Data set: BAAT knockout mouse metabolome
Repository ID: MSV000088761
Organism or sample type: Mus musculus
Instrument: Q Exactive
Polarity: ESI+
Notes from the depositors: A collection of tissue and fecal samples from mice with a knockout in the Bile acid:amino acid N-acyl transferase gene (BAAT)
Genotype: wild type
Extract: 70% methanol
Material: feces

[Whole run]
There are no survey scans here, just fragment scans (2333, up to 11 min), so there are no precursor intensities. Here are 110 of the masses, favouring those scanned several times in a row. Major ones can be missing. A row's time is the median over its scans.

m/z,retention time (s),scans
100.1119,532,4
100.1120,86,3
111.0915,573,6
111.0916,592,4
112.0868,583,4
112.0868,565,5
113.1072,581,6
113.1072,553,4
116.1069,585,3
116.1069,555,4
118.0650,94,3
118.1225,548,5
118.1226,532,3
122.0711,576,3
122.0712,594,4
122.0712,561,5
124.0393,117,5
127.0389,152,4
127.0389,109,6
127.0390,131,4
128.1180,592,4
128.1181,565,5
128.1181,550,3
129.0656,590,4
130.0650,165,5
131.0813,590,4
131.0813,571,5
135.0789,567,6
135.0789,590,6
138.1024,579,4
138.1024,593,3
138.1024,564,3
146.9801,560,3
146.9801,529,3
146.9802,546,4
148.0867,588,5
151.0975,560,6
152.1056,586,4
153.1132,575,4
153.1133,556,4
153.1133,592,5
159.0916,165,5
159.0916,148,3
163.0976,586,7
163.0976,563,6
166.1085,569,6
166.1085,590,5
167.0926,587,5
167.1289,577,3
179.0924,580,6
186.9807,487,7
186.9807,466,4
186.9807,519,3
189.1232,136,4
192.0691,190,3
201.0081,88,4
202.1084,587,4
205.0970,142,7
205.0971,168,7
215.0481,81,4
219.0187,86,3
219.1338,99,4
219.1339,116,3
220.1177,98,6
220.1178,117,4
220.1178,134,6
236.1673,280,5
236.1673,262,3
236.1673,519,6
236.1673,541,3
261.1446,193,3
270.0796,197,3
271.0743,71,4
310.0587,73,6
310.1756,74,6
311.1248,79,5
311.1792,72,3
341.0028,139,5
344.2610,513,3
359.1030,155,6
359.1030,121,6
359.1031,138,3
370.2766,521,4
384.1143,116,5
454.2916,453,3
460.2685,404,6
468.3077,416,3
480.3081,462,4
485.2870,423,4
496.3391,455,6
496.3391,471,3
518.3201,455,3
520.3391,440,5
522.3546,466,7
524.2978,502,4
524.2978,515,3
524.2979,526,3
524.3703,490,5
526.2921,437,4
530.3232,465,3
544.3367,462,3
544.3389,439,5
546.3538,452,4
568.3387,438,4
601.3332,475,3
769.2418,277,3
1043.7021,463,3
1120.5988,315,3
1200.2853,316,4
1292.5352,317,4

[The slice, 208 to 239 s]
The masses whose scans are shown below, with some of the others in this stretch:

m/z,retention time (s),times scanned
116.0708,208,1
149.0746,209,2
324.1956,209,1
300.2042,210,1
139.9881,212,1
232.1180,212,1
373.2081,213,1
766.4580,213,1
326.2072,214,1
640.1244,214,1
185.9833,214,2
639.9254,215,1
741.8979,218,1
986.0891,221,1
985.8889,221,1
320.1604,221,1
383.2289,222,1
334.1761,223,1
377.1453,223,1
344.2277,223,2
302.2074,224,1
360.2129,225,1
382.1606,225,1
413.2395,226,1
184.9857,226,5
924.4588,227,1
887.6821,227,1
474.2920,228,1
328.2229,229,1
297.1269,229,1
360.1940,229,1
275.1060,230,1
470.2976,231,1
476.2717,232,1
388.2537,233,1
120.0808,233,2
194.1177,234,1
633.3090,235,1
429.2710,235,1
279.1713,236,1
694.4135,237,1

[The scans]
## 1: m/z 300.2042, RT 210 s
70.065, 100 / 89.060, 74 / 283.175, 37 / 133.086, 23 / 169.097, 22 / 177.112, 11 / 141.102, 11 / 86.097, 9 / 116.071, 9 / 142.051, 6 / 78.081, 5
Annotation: By mass alone: 169.097 C8H13N2O2+, 141.102 C7H13N2O+, 89.060 C4H9O2+, 86.097 C5H12N+, 70.065 C4H8N+. Commonly read as 89.060 (polyethylene glycol unit), 70.065 (proline immonium), though other structures fit.

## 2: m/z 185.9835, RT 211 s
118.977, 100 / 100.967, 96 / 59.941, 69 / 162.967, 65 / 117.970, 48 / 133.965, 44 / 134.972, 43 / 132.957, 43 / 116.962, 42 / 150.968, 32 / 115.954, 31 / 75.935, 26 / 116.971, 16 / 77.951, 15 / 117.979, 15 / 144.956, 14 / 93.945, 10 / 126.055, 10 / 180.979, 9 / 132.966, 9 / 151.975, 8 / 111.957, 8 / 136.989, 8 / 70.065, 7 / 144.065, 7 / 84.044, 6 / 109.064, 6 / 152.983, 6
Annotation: Reads as inorganic or metal-containing ion.

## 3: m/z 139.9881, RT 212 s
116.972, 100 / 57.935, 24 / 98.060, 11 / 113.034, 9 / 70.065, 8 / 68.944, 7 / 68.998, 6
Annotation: No confident match or formula.

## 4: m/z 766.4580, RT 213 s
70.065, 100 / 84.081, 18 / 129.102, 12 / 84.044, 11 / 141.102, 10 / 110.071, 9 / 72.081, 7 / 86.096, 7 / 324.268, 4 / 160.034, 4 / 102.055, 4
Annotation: By mass alone: 141.102 C7H13N2O+, 129.102 C6H13N2O+, 110.071 C5H8N3+, 86.096 C5H12N+, 84.081 C5H10N+, 84.044 C4H6NO+, 72.081 C4H10N+, 70.065 C4H8N+. Commonly read as 84.081 (lysine or pipecolate immonium), 70.065 (proline immonium), though other structures fit.

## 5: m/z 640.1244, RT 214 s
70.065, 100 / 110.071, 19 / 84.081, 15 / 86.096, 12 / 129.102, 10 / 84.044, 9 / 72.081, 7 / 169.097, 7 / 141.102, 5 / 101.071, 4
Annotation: Ion formula probably C28H24ClN9NaO4S+.
Fragment ions: 70.065 C4H8N+; 72.081 C4H10N+; 84.044 C4H6NO+; 84.081 C5H10N+; 86.096 C5H12N+; 101.071 C4H9N2O+; 110.071 C5H8N3+; 129.102 C6H13N2O+; 141.102 C7H13N2O+

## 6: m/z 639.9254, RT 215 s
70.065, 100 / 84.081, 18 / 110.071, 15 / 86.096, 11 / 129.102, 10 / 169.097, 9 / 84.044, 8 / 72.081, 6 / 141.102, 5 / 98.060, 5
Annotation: By mass alone: 169.097 C8H13N2O2+, 141.102 C7H13N2O+, 129.102 C6H13N2O+, 110.071 C5H8N3+, 98.060 C5H8NO+, 86.096 C5H12N+, 84.081 C5H10N+, 84.044 C4H6NO+, 72.081 C4H10N+, 70.065 C4H8N+. Commonly read as 110.071 (histidine immonium), 84.081 (lysine or pipecolate immonium), 70.065 (proline immonium), though other structures fit.

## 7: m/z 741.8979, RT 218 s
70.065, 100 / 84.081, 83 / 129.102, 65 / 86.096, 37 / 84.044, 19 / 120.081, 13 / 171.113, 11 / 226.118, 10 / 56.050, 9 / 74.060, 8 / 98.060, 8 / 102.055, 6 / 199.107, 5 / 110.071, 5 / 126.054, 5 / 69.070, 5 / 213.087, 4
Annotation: By mass alone: 171.113 C8H15N2O2+, 129.102 C6H13N2O+, 120.081 C8H10N+, 110.071 C5H8N3+, 102.055 C4H8NO2+, 98.060 C5H8NO+, 86.096 C5H12N+, 84.081 C5H10N+, 84.044 C4H6NO+, 74.060 C3H8NO+, 70.065 C4H8N+, 56.050 C3H6N+. Commonly read as 86.096 (leucine or isoleucine immonium), 84.081 (lysine or pipecolate immonium), 84.044 (glutamate or glutamine fragment), though other structures fit.

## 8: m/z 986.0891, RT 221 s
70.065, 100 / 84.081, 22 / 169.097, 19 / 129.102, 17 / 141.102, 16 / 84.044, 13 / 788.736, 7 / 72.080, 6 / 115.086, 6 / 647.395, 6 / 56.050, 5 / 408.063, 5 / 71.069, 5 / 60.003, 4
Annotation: By mass alone: 169.097 C8H13N2O2+, 141.102 C7H13N2O+, 129.102 C6H13N2O+, 115.086 C5H11N2O+, 84.081 C5H10N+, 84.044 C4H6NO+, 72.080 C4H10N+, 70.065 C4H8N+, 56.050 C3H6N+. Commonly read as 84.081 (lysine or pipecolate immonium), 70.065 (proline immonium), though other structures fit.

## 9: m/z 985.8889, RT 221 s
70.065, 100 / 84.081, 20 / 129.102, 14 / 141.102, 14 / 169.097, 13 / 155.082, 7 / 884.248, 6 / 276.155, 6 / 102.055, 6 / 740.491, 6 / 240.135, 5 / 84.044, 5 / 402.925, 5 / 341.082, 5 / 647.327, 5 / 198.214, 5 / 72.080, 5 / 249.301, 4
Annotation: By mass alone: 169.097 C8H13N2O2+, 155.082 C7H11N2O2+, 141.102 C7H13N2O+, 129.102 C6H13N2O+, 102.055 C4H8NO2+, 84.081 C5H10N+, 84.044 C4H6NO+, 70.065 C4H8N+. Commonly read as 84.081 (lysine or pipecolate immonium), 70.065 (proline immonium), though other structures fit.

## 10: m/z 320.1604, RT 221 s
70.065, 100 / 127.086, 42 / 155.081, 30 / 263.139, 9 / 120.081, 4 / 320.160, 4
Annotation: [M+H]+ of C16H21N3O4; probably Gly-Pro-Phe, NCC(=O)N1CCCC1C(=O)NC(Cc1ccccc1)C(=O)O or a near isomer. Class: Polypeptides.
Fragment ions: 70.065 C4H8N+; 120.081 C8H10N+; 127.086 C6H11N2O+; 155.081 C7H11N2O2+; 263.139 C14H19N2O3+ (C2H3NO lost); 320.160 C16H22N3O4+ precursor

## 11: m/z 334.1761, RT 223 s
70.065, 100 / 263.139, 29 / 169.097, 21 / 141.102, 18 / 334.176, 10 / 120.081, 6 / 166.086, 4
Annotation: [M+H]+ of C17H23N3O4; probably Ala-Pro-Phe, CC(N)C(=O)N1CCCC1C(=O)NC(Cc1ccccc1)C(=O)O or a near isomer.
Fragment ions: 70.065 C4H8N+; 120.081 C8H10N+; 141.102 C7H13N2O+; 166.086 C9H12NO2+; 169.097 C8H13N2O2+; 263.139 C14H19N2O3+ (C3H5NO lost); 334.176 C17H24N3O4+ precursor

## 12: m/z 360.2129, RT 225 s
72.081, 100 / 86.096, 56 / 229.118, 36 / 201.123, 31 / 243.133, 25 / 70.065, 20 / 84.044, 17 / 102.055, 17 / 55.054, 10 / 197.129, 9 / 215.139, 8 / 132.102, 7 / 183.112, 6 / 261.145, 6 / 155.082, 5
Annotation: Likely formula C16H29N3O6 ([M+H]+, ion C16H30N3O6+).
Chance of each structure for C16H29N3O6 [M+H]+: Val-Glu-Ile, CCC(C)C(NC(=O)C(CCC(=O)O)NC(=O)C(N)C(C)C)C(=O)O: 7%; Glu-Val-Ile, CCC(C)C(NC(=O)C(NC(=O)C(N)CCC(=O)O)C(C)C)C(=O)O: 3%; not listed: 90%
Fragment ions: 55.054 C4H7+; 70.065 C4H8N+; 72.081 C4H10N+; 84.044 C4H6NO+; 86.096 C5H12N+; 102.055 C4H8NO2+; 132.102 C6H14NO2+; 155.082 C7H11N2O2+; 183.112 C9H15N2O2+; 197.129 C10H17N2O2+; 201.123 C9H17N2O3+; 215.139 C10H19N2O3+; 229.118 C10H17N2O4+; 243.133 C11H19N2O4+; 261.145 C11H21N2O5+ (C5H9NO lost)

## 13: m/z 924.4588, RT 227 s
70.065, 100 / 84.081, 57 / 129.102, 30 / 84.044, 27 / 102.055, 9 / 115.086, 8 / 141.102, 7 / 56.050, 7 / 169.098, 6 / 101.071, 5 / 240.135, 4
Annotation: Ion formula probably C38H76N3O18P2+. Another ion of the same compound would help confirm this.
Fragment ions: 56.050 C3H6N+; 70.065 C4H8N+; 84.044 C4H6NO+; 84.081 C5H10N+; 101.071 C4H9N2O+; 102.055 C4H8NO2+; 115.086 C5H11N2O+; 129.102 C6H13N2O+; 141.102 C7H13N2O+; 169.098 C8H13N2O2+

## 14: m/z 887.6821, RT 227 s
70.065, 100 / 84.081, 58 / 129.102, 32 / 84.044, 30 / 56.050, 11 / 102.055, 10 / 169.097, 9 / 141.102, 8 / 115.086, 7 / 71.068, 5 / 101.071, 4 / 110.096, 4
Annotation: By mass alone: 141.102 C7H13N2O+, 129.102 C6H13N2O+, 115.086 C5H11N2O+, 102.055 C4H8NO2+, 84.081 C5H10N+, 84.044 C4H6NO+, 70.065 C4H8N+, 56.050 C3H6N+. Commonly read as 84.081 (lysine or pipecolate immonium), 84.044 (glutamate or glutamine fragment), 70.065 (proline immonium), though other structures fit.

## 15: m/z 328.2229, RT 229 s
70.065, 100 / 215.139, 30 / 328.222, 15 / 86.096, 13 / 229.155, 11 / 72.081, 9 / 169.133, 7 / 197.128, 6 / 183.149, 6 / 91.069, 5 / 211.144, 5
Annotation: Likely formula C16H29N3O4 ([M+H]+, ion C16H30N3O4+).
Chance of each structure for C16H29N3O4 [M+H]+: Ile-Pro-Val, CCC(C)C(N)C(=O)N1CCCC1C(=O)NC(C(=O)O)C(C)C: 28%; Leu-Pro-Val, CC(C)CC(N)C(=O)N1CCCC1C(=O)NC(C(=O)O)C(C)C: 10%; CCC(C)C(NC(=O)C1CCCN1C(=O)C(N)C(C)C)C(=O)O: 3%; not listed: 59%
Fragment ions: 70.065 C4H8N+; 72.081 C4H10N+; 86.096 C5H12N+; 169.133 C9H17N2O+; 183.149 C10H19N2O+; 197.128 C10H17N2O2+; 211.144 C11H19N2O2+; 215.139 C10H19N2O3+; 229.155 C11H21N2O3+ (C5H9NO lost); 328.222 C16H30N3O4+ precursor

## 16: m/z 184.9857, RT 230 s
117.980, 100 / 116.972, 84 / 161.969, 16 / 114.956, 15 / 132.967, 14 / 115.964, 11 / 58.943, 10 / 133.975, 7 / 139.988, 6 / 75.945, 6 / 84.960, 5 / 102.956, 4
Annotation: Reads as inorganic or metal-containing ion.

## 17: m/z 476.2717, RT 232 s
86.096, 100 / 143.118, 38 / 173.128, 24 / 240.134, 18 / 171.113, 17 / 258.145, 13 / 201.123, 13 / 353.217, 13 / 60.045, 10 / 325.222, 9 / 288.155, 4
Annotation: Likely formula C20H37N5O8 ([M+H]+, ion C20H38N5O8+).
Fragment ions: 60.045 C2H6NO+; 86.096 C5H12N+; 143.118 C7H15N2O+; 171.113 C8H15N2O2+; 173.128 C8H17N2O2+; 201.123 C9H17N2O3+; 240.134 C11H18N3O3+; 258.145 C11H20N3O4+; 288.155 C12H22N3O5+

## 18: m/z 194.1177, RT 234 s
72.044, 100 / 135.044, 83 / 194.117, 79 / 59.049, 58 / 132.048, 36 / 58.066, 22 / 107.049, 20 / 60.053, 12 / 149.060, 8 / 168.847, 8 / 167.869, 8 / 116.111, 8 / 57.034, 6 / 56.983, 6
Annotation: Ion formula probably C11H16NO2+.
Fragment ions: 57.034 C3H5O+; 58.066 C3H8N+; 59.049 C3H7O+; 72.044 C3H6NO+; 107.049 C7H7O+ (C4H9NO lost); 135.044 C8H7O2+ (C3H9N lost); 149.060 C9H9O2+ (C2H7N lost); 194.117 C11H16NO2+ precursor

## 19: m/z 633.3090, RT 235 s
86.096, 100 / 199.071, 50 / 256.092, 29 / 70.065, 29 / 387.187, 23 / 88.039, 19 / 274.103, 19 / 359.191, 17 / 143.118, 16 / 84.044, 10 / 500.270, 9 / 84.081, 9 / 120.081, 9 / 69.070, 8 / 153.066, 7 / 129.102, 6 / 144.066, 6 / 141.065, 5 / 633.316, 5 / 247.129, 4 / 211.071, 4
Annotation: Ion formula probably C26H45N6O12+.
Fragment ions: 69.070 C5H9+; 70.065 C4H8N+; 84.044 C4H6NO+; 84.081 C5H10N+; 86.096 C5H12N+; 88.039 C3H6NO2+; 120.081 C8H10N+; 129.102 C6H13N2O+; 141.065 C6H9N2O2+; 143.118 C7H15N2O+; 144.066 C6H10NO3+; 153.066 C7H9N2O2+; 199.071 C8H11N2O4+; 211.071 C9H11N2O4+; 256.092 C10H14N3O5+; 274.103 C10H16N3O6+; 387.187 C16H27N4O7+; 633.316 C26H45N6O12+ precursor

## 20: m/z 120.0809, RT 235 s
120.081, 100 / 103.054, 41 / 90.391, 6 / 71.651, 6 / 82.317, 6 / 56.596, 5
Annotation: Composition C8H10N+; not identified further. A better scan would help confirm this.
Fragment ions: 103.054 C8H7+ (NH3 lost); 120.081 C8H10N+ precursor

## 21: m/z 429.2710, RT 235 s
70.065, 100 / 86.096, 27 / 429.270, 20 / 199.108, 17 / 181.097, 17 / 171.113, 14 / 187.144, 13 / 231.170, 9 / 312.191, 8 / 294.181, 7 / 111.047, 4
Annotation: Likely formula C20H36N4O6 ([M+H]+, ion C20H37N4O6+). A better scan would help confirm this.
Fragment ions: 70.065 C4H8N+; 86.096 C5H12N+; 171.113 C8H15N2O2+; 181.097 C9H13N2O2+; 187.144 C9H19N2O2+; 199.108 C9H15N2O3+; 231.170 C11H23N2O3+; 294.181 C15H24N3O3+; 312.191 C15H26N3O4+; 429.270 C20H37N4O6+ precursor

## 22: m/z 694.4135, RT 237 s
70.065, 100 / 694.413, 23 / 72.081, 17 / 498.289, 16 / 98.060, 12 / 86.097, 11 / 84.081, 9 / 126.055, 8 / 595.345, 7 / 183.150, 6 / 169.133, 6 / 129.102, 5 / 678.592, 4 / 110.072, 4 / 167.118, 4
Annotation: Ion formula probably C33H56N7O9+.
Fragment ions: 70.065 C4H8N+; 72.081 C4H10N+; 84.081 C5H10N+; 86.097 C5H12N+; 98.060 C5H8NO+; 110.072 C5H8N3+; 126.055 C6H8NO2+; 129.102 C6H13N2O+; 167.118 C9H15N2O+; 169.133 C9H17N2O+; 183.150 C10H19N2O+; 498.289 C18H40N7O9+; 595.345 C28H47N6O8+ (C5H9NO lost); 694.413 C33H56N7O9+ precursor

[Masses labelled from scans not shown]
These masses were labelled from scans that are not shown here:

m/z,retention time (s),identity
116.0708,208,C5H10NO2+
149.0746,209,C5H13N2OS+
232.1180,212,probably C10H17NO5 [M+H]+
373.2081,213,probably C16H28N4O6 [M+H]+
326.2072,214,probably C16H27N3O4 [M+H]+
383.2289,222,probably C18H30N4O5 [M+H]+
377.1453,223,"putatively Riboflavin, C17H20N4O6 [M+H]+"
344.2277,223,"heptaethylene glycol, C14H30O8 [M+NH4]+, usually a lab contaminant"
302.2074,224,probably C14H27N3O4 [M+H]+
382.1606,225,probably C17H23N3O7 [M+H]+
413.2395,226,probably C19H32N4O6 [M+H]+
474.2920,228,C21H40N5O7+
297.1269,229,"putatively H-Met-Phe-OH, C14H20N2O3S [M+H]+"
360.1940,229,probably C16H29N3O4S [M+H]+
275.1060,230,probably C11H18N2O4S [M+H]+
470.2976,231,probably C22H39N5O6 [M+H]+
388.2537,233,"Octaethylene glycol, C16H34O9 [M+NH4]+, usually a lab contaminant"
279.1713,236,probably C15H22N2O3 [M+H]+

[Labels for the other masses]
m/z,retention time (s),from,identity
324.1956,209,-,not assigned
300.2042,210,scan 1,not assigned
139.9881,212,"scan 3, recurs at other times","not assigned (perhaps background, or a peak's tail)"
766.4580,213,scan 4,not assigned
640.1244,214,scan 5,tentatively C28H24ClN9NaO4S+
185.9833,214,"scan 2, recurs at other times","probably an inorganic or metal-containing ion (perhaps background, or a peak's tail)"
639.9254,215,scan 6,not assigned
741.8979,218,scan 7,not assigned
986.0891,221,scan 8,not assigned
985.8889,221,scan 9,not assigned
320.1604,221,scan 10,"likely Gly-Pro-Phe or an isomer, C16H21N3O4 [M+H]+"
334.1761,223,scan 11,"likely Ala-Pro-Phe or an isomer, C17H23N3O4 [M+H]+"
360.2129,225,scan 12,probably C16H29N3O6 [M+H]+
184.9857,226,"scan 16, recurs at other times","probably an inorganic or metal-containing ion (perhaps background, or a peak's tail)"
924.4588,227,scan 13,tentatively C38H76N3O18P2+
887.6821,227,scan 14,not assigned
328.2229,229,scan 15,probably C16H29N3O4 [M+H]+
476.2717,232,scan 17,probably C20H37N5O8 [M+H]+
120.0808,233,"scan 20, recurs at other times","probably C8H10N+ (perhaps background, or a peak's tail)"
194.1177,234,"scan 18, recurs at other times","tentatively C11H16NO2+ (perhaps background, or a peak's tail)"
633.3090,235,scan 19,tentatively C26H45N6O12+
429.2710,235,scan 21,probably C20H36N4O6 [M+H]+
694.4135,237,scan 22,tentatively C33H56N7O9+